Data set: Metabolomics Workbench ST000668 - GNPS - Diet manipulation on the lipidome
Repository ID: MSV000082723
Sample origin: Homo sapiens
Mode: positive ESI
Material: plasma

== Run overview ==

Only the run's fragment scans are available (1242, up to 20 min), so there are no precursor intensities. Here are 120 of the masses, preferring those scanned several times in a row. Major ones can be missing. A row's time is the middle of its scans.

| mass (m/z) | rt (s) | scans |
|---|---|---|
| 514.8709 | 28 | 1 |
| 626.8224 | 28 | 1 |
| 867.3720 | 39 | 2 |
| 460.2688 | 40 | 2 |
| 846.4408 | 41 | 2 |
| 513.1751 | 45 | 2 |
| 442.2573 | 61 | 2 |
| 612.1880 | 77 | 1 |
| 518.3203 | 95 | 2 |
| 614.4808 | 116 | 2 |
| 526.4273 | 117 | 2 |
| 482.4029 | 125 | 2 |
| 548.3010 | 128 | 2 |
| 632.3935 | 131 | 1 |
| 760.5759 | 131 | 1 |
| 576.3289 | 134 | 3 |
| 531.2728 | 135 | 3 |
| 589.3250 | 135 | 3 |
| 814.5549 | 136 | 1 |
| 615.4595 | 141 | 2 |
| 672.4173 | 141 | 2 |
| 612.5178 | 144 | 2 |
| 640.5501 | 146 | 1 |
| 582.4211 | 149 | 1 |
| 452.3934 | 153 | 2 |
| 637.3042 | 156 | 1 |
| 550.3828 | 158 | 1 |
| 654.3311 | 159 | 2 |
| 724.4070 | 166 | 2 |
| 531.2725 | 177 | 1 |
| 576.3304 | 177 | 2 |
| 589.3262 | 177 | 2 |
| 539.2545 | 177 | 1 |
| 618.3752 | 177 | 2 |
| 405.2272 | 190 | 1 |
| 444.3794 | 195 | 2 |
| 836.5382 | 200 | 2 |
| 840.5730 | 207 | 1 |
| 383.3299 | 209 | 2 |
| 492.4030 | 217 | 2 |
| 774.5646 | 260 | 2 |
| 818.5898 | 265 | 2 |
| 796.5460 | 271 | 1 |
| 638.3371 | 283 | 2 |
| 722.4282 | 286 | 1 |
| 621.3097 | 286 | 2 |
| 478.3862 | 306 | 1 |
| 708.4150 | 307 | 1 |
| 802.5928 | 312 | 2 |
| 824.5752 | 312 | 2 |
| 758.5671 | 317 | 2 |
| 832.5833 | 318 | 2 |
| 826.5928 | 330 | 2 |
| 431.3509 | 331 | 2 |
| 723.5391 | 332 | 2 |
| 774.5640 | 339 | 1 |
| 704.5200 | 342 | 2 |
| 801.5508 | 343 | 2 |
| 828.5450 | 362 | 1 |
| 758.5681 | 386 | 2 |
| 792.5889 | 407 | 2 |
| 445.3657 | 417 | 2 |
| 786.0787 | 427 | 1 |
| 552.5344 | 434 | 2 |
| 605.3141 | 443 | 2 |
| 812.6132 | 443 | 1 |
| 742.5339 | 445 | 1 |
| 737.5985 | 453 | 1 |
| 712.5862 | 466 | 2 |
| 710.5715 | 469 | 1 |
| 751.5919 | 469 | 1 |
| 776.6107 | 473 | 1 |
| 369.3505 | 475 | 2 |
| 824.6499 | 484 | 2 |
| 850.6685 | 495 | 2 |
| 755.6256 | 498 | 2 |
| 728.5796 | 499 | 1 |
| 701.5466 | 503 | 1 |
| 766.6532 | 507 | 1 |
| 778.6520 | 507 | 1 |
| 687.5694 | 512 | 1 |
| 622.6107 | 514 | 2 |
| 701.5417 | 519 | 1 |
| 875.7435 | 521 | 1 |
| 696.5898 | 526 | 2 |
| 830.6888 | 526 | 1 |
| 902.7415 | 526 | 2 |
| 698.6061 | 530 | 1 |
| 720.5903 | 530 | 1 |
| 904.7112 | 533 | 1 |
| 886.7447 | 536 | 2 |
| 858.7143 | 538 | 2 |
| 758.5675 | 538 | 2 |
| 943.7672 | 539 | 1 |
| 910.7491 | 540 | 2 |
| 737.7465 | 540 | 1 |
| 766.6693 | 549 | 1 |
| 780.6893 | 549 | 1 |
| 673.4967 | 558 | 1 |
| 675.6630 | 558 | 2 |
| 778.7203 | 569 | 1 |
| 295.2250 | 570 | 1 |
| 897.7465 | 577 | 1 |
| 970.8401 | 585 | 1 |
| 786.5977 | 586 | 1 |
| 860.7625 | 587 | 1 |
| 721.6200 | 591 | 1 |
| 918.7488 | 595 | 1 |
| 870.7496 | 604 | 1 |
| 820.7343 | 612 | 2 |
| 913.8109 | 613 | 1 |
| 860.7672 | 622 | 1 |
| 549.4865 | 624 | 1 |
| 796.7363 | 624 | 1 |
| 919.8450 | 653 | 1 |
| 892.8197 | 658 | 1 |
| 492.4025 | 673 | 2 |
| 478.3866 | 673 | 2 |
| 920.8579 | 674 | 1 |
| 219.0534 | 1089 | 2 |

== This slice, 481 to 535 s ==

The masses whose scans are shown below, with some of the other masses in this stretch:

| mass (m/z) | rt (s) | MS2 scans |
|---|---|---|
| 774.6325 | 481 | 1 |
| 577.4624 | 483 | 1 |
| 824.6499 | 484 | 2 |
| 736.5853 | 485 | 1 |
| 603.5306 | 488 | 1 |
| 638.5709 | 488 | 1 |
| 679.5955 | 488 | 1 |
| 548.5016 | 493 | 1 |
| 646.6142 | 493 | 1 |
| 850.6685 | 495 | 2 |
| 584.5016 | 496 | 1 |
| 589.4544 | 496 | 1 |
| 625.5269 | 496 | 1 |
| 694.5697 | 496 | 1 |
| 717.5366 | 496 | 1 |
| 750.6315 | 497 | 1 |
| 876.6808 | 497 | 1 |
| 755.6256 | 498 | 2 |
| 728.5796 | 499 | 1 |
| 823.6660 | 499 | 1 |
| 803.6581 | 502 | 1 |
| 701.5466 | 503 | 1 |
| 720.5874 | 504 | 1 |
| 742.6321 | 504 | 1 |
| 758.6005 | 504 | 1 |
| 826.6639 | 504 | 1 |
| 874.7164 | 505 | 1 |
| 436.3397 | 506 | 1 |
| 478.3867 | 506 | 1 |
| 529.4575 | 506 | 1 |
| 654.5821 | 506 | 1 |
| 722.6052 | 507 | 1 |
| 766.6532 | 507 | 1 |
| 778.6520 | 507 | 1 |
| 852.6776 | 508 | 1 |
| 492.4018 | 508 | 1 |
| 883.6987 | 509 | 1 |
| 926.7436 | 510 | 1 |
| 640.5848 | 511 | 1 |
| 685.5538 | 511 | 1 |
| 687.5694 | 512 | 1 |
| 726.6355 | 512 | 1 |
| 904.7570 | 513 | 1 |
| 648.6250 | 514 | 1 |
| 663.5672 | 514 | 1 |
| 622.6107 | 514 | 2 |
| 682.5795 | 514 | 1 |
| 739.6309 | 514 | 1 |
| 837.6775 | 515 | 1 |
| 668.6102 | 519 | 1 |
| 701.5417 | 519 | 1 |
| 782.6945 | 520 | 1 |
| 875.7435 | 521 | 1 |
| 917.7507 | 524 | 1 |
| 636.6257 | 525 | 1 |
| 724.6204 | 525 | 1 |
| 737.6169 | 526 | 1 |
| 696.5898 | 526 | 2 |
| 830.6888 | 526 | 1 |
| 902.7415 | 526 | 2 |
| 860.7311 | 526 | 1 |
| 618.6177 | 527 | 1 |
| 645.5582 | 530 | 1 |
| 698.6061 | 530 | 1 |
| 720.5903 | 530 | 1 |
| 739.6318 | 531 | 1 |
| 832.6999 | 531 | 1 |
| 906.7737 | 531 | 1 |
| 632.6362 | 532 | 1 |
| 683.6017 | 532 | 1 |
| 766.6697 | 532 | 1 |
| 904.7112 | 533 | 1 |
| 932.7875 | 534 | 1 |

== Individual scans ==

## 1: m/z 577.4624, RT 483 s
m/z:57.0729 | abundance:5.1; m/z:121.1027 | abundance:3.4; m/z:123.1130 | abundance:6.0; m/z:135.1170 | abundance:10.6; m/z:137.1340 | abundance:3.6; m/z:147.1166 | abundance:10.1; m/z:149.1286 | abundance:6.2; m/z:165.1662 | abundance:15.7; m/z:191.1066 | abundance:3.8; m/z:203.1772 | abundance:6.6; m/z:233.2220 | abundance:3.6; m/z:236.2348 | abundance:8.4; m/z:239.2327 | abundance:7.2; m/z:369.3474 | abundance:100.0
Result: Best ion formula, uncertain: C39H61O3+. This ion alone may not settle the call.

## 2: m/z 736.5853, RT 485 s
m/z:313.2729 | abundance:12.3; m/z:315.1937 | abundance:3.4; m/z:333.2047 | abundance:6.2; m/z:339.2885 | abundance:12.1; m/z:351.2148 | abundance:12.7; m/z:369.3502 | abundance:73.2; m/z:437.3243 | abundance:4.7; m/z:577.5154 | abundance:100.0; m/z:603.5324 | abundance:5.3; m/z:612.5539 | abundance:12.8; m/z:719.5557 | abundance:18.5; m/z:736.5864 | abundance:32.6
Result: Best ion formula, uncertain: C47H78NO5+.
Annotated peaks: 313.2729 = C19H37O3+; 333.2047 = C20H29O4+; 339.2885 = C21H39O3+; 351.2148 = C20H31O5+; 369.3502 = C27H45+; 437.3243 = C26H45O5+; 577.5154 = C37H69O4+ loss of C10H9NO; 603.5324 = C39H71O4+ loss of C8H7NO; 719.5557 = C47H75O5+ loss of NH3; 736.5864 = C47H78NO5+ precursor

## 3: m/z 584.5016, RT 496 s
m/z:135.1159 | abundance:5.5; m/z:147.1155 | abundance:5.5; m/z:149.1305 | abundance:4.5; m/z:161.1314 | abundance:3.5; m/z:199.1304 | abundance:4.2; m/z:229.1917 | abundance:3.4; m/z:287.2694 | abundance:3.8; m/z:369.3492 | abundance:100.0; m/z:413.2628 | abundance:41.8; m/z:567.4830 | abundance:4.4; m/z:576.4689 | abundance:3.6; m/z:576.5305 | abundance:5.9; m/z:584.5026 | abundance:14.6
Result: Best ion formula, uncertain: C38H66NO3+.
Annotated peaks: 135.1159 = C10H15+; 147.1155 = C11H15+; 369.3492 = C27H45+; 584.5026 = C38H66NO3+ precursor

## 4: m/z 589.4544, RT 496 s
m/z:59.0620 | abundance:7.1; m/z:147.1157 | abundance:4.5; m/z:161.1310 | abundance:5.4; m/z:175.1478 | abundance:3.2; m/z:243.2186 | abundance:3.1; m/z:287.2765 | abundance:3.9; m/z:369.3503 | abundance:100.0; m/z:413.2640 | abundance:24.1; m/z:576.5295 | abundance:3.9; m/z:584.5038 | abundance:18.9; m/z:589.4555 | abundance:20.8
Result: Best ion formula, uncertain: C38H62NaO3+. This ion alone may not settle the call.
Annotated peaks: 147.1157 = C11H15+; 161.1310 = C12H17+; 589.4555 = C38H62NaO3+ precursor

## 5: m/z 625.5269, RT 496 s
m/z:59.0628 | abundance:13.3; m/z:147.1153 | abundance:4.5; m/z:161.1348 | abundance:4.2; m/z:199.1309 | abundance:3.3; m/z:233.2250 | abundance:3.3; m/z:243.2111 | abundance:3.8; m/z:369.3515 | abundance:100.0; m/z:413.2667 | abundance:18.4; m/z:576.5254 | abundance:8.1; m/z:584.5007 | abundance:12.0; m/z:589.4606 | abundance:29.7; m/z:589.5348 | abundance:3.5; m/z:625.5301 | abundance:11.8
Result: Best ion formula, uncertain: C40H69N2O3+. This ion alone may not settle the call.
Annotated peaks: 147.1153 = C11H15+; 369.3515 = C27H45+; 584.5007 = C38H66NO3+ loss of C2H3N; 625.5301 = C40H69N2O3+ precursor

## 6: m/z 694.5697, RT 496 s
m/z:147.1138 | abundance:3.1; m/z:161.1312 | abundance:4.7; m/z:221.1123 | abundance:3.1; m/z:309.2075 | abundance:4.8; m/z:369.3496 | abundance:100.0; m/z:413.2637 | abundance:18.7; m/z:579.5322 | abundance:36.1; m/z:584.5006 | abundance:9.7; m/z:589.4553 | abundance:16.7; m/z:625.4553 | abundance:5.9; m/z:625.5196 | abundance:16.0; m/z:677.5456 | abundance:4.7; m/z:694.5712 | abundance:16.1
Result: Likely formula C45H72O4 ([M+NH4]+, ion C45H76NO4+).
Annotated peaks: 161.1312 = C12H17+; 369.3496 = C27H45+; 579.5322 = C37H71O4+ loss of C8H5N; 584.5006 = C38H66NO3+ loss of C7H10O; 625.5196 = C41H69O4+ loss of C4H7N; 677.5456 = C45H73O4+ loss of NH3; 694.5712 = C45H76NO4+ precursor

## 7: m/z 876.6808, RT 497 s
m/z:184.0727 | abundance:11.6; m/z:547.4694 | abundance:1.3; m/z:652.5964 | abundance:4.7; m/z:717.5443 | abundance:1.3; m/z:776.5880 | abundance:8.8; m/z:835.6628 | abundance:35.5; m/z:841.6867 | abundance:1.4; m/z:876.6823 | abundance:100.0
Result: Best ion formula, uncertain: C52H95NO7P+.

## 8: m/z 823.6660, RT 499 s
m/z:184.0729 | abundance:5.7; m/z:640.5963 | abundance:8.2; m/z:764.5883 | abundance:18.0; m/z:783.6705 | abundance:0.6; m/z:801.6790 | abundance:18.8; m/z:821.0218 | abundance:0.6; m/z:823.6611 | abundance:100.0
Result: Best ion formula, uncertain: C46H93N2NaO6P+.
Annotated peaks: 764.5883 = C43H84NNaO6P+ loss of C3H9N; 823.6611 = C46H93N2NaO6P+ precursor

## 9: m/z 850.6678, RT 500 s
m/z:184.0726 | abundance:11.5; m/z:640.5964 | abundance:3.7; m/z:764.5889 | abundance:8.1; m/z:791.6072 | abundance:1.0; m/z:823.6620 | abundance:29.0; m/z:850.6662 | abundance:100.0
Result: Likely the lipid PC O-42:5 (C50H92NO7P, [M+H]+).
Annotated peaks: 184.0726 = C5H15NO4P+; 764.5889 = C45H83NO6P+ loss of C5H10O; 823.6620 = C49H92O7P+ loss of HCN; 850.6662 = C50H93NO7P+ precursor

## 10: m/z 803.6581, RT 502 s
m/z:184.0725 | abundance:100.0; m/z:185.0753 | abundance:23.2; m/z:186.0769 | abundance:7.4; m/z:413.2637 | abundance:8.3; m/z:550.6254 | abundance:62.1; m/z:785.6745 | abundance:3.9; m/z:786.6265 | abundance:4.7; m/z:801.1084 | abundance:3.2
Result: Best ion formula, uncertain: C45H92N2O7P+.
Annotated peaks: 184.0725 = C5H15NO4P+; 550.6254 = C38H80N+

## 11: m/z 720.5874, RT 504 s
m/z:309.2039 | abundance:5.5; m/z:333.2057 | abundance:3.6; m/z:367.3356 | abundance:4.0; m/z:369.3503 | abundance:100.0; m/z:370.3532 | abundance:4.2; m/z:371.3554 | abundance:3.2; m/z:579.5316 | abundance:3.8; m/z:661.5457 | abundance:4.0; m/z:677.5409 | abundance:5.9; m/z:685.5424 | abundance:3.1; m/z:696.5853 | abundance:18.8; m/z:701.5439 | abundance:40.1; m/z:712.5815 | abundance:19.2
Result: Best ion formula, uncertain: C40H83NO7P+.
Annotated peaks: 309.2039 = C18H29O4+; 369.3503 = C27H45+

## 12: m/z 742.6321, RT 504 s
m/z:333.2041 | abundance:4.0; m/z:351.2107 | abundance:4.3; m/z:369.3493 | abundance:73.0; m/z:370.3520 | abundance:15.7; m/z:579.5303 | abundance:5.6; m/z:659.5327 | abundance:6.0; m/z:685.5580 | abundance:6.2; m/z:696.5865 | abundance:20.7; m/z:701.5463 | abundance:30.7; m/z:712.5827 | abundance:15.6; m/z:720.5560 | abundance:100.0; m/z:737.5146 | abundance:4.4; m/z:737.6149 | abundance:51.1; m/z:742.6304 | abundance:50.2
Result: Best ion formula, uncertain: C47H84NO5+. A better scan would help confirm this. Some main peaks are unassigned, so the spectrum may be mixed.

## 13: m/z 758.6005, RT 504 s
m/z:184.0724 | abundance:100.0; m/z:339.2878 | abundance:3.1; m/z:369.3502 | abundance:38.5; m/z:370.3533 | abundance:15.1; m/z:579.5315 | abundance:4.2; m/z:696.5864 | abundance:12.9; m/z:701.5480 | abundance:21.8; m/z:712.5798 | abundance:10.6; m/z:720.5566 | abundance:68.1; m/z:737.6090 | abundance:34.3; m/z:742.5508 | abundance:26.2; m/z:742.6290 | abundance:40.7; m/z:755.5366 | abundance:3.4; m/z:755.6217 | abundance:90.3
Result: Best ion formula, uncertain: C43H85NO7P+.

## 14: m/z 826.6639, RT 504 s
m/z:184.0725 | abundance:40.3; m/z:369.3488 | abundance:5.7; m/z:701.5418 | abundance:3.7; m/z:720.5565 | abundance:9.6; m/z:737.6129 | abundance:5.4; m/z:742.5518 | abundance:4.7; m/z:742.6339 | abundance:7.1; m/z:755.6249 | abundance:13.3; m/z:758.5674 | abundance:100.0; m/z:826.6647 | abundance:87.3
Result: Best ion formula, uncertain: C48H93NO7P+.

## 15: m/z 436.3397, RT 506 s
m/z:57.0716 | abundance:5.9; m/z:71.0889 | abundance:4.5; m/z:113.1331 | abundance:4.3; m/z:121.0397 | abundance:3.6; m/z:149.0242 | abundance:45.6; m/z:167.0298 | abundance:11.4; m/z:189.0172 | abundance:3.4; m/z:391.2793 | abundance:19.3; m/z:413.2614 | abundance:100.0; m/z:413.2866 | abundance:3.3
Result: Ion formula C26H46NO4+; adduct and structure open. A better scan would help confirm this. Some main peaks are unassigned, so the spectrum may be mixed.

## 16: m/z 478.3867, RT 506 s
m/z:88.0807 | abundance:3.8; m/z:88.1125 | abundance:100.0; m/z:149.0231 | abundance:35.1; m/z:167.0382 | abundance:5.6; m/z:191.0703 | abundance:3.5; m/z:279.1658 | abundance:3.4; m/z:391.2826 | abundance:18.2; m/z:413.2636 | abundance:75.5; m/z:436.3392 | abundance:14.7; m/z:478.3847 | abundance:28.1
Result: Ion formula C29H52NO4+; adduct and structure open. A better scan would help confirm this.
Annotated peaks: 88.1125 = C5H14N+; 149.0231 = C8H5O3+; 391.2826 = C24H39O4+ loss of C5H13N; 436.3392 = C26H46NO4+ loss of C3H6; 478.3847 = C29H52NO4+ precursor

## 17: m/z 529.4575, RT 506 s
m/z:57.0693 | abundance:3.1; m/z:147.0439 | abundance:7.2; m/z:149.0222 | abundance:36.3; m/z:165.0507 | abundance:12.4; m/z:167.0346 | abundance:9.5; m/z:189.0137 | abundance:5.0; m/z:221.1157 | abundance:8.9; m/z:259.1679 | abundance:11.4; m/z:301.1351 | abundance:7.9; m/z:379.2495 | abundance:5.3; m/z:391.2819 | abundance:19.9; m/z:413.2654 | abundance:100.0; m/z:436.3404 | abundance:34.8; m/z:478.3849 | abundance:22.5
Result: Best ion formula, uncertain: C35H61O3+. A better scan would help confirm this. Some main peaks are unassigned, so the spectrum may be mixed.

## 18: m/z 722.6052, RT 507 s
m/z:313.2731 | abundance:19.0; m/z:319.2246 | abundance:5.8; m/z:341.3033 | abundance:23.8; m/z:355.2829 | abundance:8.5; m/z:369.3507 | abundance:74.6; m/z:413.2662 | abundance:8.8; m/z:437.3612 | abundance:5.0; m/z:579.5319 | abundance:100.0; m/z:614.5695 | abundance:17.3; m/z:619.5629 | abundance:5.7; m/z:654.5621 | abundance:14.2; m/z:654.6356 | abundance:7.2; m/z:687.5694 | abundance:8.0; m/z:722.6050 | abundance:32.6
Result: Likely formula C47H76O4 ([M+NH4]+, ion C47H80NO4+). A better scan would help confirm this.
Annotated peaks: 313.2731 = C19H37O3+; 319.2246 = C20H31O3+; 341.3033 = C21H41O3+; 355.2829 = C21H39O4+; 369.3507 = C27H45+; 413.2662 = C26H37O4+; 437.3612 = C27H49O4+; 579.5319 = C37H71O4+ loss of C10H9N; 619.5629 = C40H75O4+ loss of C7H5N; 654.5621 = C46H72NO+; 687.5694 = C47H75O3+ loss of H2O + NH3; 722.6050 = C47H80NO4+ precursor

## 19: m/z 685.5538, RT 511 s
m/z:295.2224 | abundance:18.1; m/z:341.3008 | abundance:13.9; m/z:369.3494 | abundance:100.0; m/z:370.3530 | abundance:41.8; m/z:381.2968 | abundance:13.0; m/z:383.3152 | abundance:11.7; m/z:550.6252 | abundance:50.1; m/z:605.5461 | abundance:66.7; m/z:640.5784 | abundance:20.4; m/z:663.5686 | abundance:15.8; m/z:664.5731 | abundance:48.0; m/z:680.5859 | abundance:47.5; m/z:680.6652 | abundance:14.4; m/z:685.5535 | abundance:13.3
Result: Best ion formula, uncertain: C45H74NaO3+. This ion alone may not settle the call. Some main peaks are unassigned, so the spectrum may be mixed.

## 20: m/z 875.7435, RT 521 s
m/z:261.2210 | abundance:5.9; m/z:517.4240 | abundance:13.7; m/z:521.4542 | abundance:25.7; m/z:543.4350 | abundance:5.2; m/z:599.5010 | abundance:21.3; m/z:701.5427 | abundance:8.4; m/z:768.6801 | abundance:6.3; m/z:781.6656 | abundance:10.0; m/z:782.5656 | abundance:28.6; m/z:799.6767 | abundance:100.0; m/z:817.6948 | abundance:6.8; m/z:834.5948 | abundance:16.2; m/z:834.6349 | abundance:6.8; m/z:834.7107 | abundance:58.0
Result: Best ion formula, uncertain: C53H99N2O7+. This ion alone may not settle the call.
Annotated peaks: 261.2210 = C18H29O+; 543.4350 = C30H59N2O6+; 768.6801 = C50H90NO4+ loss of C3H9NO3; 799.6767 = C51H91O6+ loss of C2H8N2O; 834.7107 = C51H96NO7+ loss of C2H3N

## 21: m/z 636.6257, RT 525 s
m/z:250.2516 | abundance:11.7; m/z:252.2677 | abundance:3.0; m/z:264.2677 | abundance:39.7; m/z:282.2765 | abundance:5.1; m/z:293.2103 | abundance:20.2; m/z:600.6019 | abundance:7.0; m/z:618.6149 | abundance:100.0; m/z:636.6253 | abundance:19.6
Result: Fragments are those of a ceramide. Mass fits Cer 18:1;O2/23:0, C41H81NO3, as [M+H]+. Double-bond positions are not determined.
Annotated peaks: 250.2516 = C17H32N+; 264.2677 = C18H34N+; 282.2765 = C18H36NO+; 600.6019 = C41H78NO+ loss of 2 H2O; 618.6149 = C41H80NO2+ loss of H2O; 636.6253 = C41H82NO3+ precursor

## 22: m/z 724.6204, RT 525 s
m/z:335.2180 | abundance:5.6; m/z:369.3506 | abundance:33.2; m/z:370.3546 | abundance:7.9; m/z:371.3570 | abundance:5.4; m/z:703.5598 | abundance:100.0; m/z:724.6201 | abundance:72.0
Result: Best ion formula, uncertain: C47H82NO4+. A better scan would help confirm this.

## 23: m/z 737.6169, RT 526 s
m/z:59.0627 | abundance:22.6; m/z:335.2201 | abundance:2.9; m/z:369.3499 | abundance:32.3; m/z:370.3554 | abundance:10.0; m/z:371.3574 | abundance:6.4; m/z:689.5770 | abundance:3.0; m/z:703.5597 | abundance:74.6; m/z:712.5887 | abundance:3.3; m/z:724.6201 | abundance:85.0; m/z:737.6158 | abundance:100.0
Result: Best ion formula, uncertain: C47H81N2O4+. This ion alone may not settle the call. Some main peaks are unassigned, so the spectrum may be mixed.

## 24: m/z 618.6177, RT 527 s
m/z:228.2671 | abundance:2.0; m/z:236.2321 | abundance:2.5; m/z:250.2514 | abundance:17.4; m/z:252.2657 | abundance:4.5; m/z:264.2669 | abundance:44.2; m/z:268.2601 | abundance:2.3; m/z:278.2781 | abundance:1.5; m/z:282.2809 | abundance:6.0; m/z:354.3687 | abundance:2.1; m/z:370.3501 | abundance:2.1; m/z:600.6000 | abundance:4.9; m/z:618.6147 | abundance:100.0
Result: Elutes with scan 21, and the two masses fit one molecule, C41H81NO3, as [M+H]+ there and [M+H-H2O]+ here. That would make the ion C41H80NO2+.
Annotated peaks: 228.2671 = C15H34N+; 250.2514 = C17H32N+; 264.2669 = C18H34N+; 618.6147 = C41H80NO2+ precursor

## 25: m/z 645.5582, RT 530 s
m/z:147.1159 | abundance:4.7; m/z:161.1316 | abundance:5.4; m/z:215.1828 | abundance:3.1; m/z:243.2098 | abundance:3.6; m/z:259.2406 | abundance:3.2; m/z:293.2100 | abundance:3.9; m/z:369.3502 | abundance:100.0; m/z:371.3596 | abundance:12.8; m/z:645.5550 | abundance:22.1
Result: A weak lead: CE 18:4, C45H72O2, [M+H]+.
Annotated peaks: 147.1159 = C11H15+; 161.1316 = C12H17+; 369.3502 = C27H45+; 645.5550 = C45H73O2+ precursor

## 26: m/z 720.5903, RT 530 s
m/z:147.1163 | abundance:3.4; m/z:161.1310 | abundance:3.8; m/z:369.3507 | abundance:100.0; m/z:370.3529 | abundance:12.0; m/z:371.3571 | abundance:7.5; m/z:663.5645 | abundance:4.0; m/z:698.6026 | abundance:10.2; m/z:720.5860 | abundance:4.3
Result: Best ion formula, uncertain: C45H79NNaO4+. This ion alone may not settle the call.

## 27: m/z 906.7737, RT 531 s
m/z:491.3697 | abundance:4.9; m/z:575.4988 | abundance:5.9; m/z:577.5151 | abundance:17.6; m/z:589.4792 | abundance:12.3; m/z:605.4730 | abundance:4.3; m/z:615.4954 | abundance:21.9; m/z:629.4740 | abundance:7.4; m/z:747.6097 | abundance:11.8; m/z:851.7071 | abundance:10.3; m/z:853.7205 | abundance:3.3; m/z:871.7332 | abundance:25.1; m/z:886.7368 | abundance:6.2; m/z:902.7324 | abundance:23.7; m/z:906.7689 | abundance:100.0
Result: Best ion formula, uncertain: C55H104NO8+.
Annotated peaks: 575.4988 = C37H67O4+; 577.5151 = C37H69O4+; 589.4792 = C37H65O5+; 605.4730 = C37H65O6+; 747.6097 = C46H83O7+ loss of C9H21NO; 853.7205 = C55H97O6+ loss of 2 H2O + NH3; 871.7332 = C55H99O7+ loss of H2O + NH3; 906.7689 = C55H104NO8+ precursor

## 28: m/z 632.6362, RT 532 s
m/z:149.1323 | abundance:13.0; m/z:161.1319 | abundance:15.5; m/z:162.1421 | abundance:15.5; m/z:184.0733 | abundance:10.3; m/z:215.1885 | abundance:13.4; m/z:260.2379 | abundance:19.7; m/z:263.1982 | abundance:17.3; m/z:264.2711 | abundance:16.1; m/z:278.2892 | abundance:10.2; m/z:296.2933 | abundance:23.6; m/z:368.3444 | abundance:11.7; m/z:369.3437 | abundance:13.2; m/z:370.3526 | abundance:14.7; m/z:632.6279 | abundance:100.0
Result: Small ions: 161.1319 C12H17+, 149.1323 C11H17+. Ranked ion formulas (unconfirmed): C42H82NO2+, score 0.19. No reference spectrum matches.

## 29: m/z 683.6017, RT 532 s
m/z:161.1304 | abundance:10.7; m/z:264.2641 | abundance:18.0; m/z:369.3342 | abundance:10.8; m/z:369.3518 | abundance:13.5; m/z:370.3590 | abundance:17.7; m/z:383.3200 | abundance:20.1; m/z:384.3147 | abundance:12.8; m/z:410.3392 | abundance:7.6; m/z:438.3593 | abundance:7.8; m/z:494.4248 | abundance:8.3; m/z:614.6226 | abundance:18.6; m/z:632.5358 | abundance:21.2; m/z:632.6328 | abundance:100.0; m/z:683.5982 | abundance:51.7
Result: Best ion formula, uncertain: C41H80NO6+. What was isolated is the M+1 isotope of that ion.

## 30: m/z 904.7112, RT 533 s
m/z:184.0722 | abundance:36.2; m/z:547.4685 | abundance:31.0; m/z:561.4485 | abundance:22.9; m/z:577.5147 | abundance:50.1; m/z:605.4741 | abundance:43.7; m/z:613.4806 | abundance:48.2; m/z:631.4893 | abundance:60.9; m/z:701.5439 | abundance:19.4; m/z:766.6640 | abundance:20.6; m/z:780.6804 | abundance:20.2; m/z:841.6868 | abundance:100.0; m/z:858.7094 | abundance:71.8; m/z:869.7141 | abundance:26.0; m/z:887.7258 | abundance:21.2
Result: Best ion formula, uncertain: C54H99NO7P+. A better scan would help confirm this.

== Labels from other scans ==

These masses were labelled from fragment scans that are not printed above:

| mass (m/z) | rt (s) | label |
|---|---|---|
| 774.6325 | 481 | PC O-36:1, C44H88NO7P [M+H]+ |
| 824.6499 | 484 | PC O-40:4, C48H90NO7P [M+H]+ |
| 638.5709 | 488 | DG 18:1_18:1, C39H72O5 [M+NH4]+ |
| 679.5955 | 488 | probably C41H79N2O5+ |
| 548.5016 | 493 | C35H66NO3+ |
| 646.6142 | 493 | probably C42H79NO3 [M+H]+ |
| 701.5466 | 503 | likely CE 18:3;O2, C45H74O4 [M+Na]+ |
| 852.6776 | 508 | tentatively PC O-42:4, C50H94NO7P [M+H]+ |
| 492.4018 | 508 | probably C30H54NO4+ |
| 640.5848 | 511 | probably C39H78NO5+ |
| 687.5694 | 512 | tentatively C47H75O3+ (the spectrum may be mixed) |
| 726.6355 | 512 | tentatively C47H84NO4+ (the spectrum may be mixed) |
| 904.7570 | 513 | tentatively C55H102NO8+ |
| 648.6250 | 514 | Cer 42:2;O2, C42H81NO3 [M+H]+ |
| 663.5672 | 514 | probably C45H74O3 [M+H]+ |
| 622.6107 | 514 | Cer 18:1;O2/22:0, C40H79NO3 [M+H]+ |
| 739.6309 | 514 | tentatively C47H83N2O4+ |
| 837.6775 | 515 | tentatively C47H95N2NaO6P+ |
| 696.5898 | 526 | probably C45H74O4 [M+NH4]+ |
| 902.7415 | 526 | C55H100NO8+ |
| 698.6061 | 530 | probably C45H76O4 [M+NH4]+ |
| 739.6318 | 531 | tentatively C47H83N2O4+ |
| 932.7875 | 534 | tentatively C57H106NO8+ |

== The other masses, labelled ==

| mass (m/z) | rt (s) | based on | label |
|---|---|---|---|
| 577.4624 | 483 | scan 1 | tentatively C39H61O3+ |
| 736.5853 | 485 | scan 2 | tentatively C47H78NO5+ |
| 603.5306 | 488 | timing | probably [M+H-H2O]+ of the molecule that gives 638.5709 (DG 18:1_18:1) |
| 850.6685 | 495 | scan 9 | likely PC O-42:5, C50H92NO7P [M+H]+ |
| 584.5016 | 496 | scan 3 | tentatively C38H66NO3+ |
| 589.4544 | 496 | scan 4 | tentatively C38H62NaO3+ |
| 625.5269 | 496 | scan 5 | tentatively C40H69N2O3+ |
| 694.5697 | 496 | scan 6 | probably C45H72O4 [M+NH4]+ |
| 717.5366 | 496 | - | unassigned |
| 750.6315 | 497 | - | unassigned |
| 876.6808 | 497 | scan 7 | tentatively C52H95NO7P+ |
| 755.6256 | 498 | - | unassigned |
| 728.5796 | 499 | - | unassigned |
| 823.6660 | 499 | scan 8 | tentatively C46H93N2NaO6P+ |
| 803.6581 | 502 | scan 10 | tentatively C45H92N2O7P+ |
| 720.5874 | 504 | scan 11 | tentatively C40H83NO7P+ |
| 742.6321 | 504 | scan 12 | tentatively C47H84NO5+ (the spectrum may be mixed) |
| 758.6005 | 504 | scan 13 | tentatively C43H85NO7P+ |
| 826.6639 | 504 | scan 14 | tentatively C48H93NO7P+ |
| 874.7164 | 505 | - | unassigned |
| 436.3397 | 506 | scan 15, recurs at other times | probably C26H46NO4+ (the spectrum may be mixed) (perhaps background, or a peak's tail) |
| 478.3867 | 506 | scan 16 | probably C29H52NO4+ |
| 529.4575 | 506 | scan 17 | tentatively C35H61O3+ (the spectrum may be mixed) |
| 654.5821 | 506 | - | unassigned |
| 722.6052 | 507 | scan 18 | probably C47H76O4 [M+NH4]+ |
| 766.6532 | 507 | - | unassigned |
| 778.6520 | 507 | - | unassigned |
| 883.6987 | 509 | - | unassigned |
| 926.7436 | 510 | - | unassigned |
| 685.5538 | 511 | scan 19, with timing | probably [M+Na]+ of the molecule that gives 663.5672 (C45H74O3) |
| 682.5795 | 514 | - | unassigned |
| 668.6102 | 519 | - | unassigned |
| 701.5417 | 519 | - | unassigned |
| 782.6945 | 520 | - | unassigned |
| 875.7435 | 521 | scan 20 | tentatively C53H99N2O7+ |
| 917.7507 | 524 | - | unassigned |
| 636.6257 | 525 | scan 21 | Cer 18:1;O2/23:0, C41H81NO3 [M+H]+ |
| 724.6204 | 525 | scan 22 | tentatively C47H82NO4+ |
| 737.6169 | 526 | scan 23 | tentatively C47H81N2O4+ (the spectrum may be mixed) |
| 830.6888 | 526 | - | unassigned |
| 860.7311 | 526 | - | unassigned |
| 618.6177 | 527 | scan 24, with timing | probably [M+H-H2O]+ of the molecule that gives 636.6257 (Cer 18:1;O2/23:0) |
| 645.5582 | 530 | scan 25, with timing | tentatively CE 18:4, C45H72O2 [M+H]+, though it may just be [M+H-2H2O]+ of the molecule that gives 698.6061 (C45H76O4) |
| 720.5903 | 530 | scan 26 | tentatively C45H79NNaO4+ |
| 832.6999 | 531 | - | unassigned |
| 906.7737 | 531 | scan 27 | tentatively C55H104NO8+ |
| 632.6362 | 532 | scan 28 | unassigned |
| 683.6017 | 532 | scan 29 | perhaps an isotope peak of C41H80NO6+ |
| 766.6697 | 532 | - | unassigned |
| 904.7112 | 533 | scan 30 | tentatively C54H99NO7P+ |

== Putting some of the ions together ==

- At 488 s, 2 masses probably come from one molecule, DG 18:1_18:1 (C39H72O5): 638.5709 [M+NH4]+ and 603.5306 [M+H-H2O]+.
- At 514 s, 2 masses probably come from one molecule, C45H74O3: 663.5672 [M+H]+ and 685.5538 [M+Na]+.
- At 525 s, 2 masses probably come from one molecule, Cer 18:1;O2/23:0 (C41H81NO3): 636.6257 [M+H]+ and 618.6177 [M+H-H2O]+.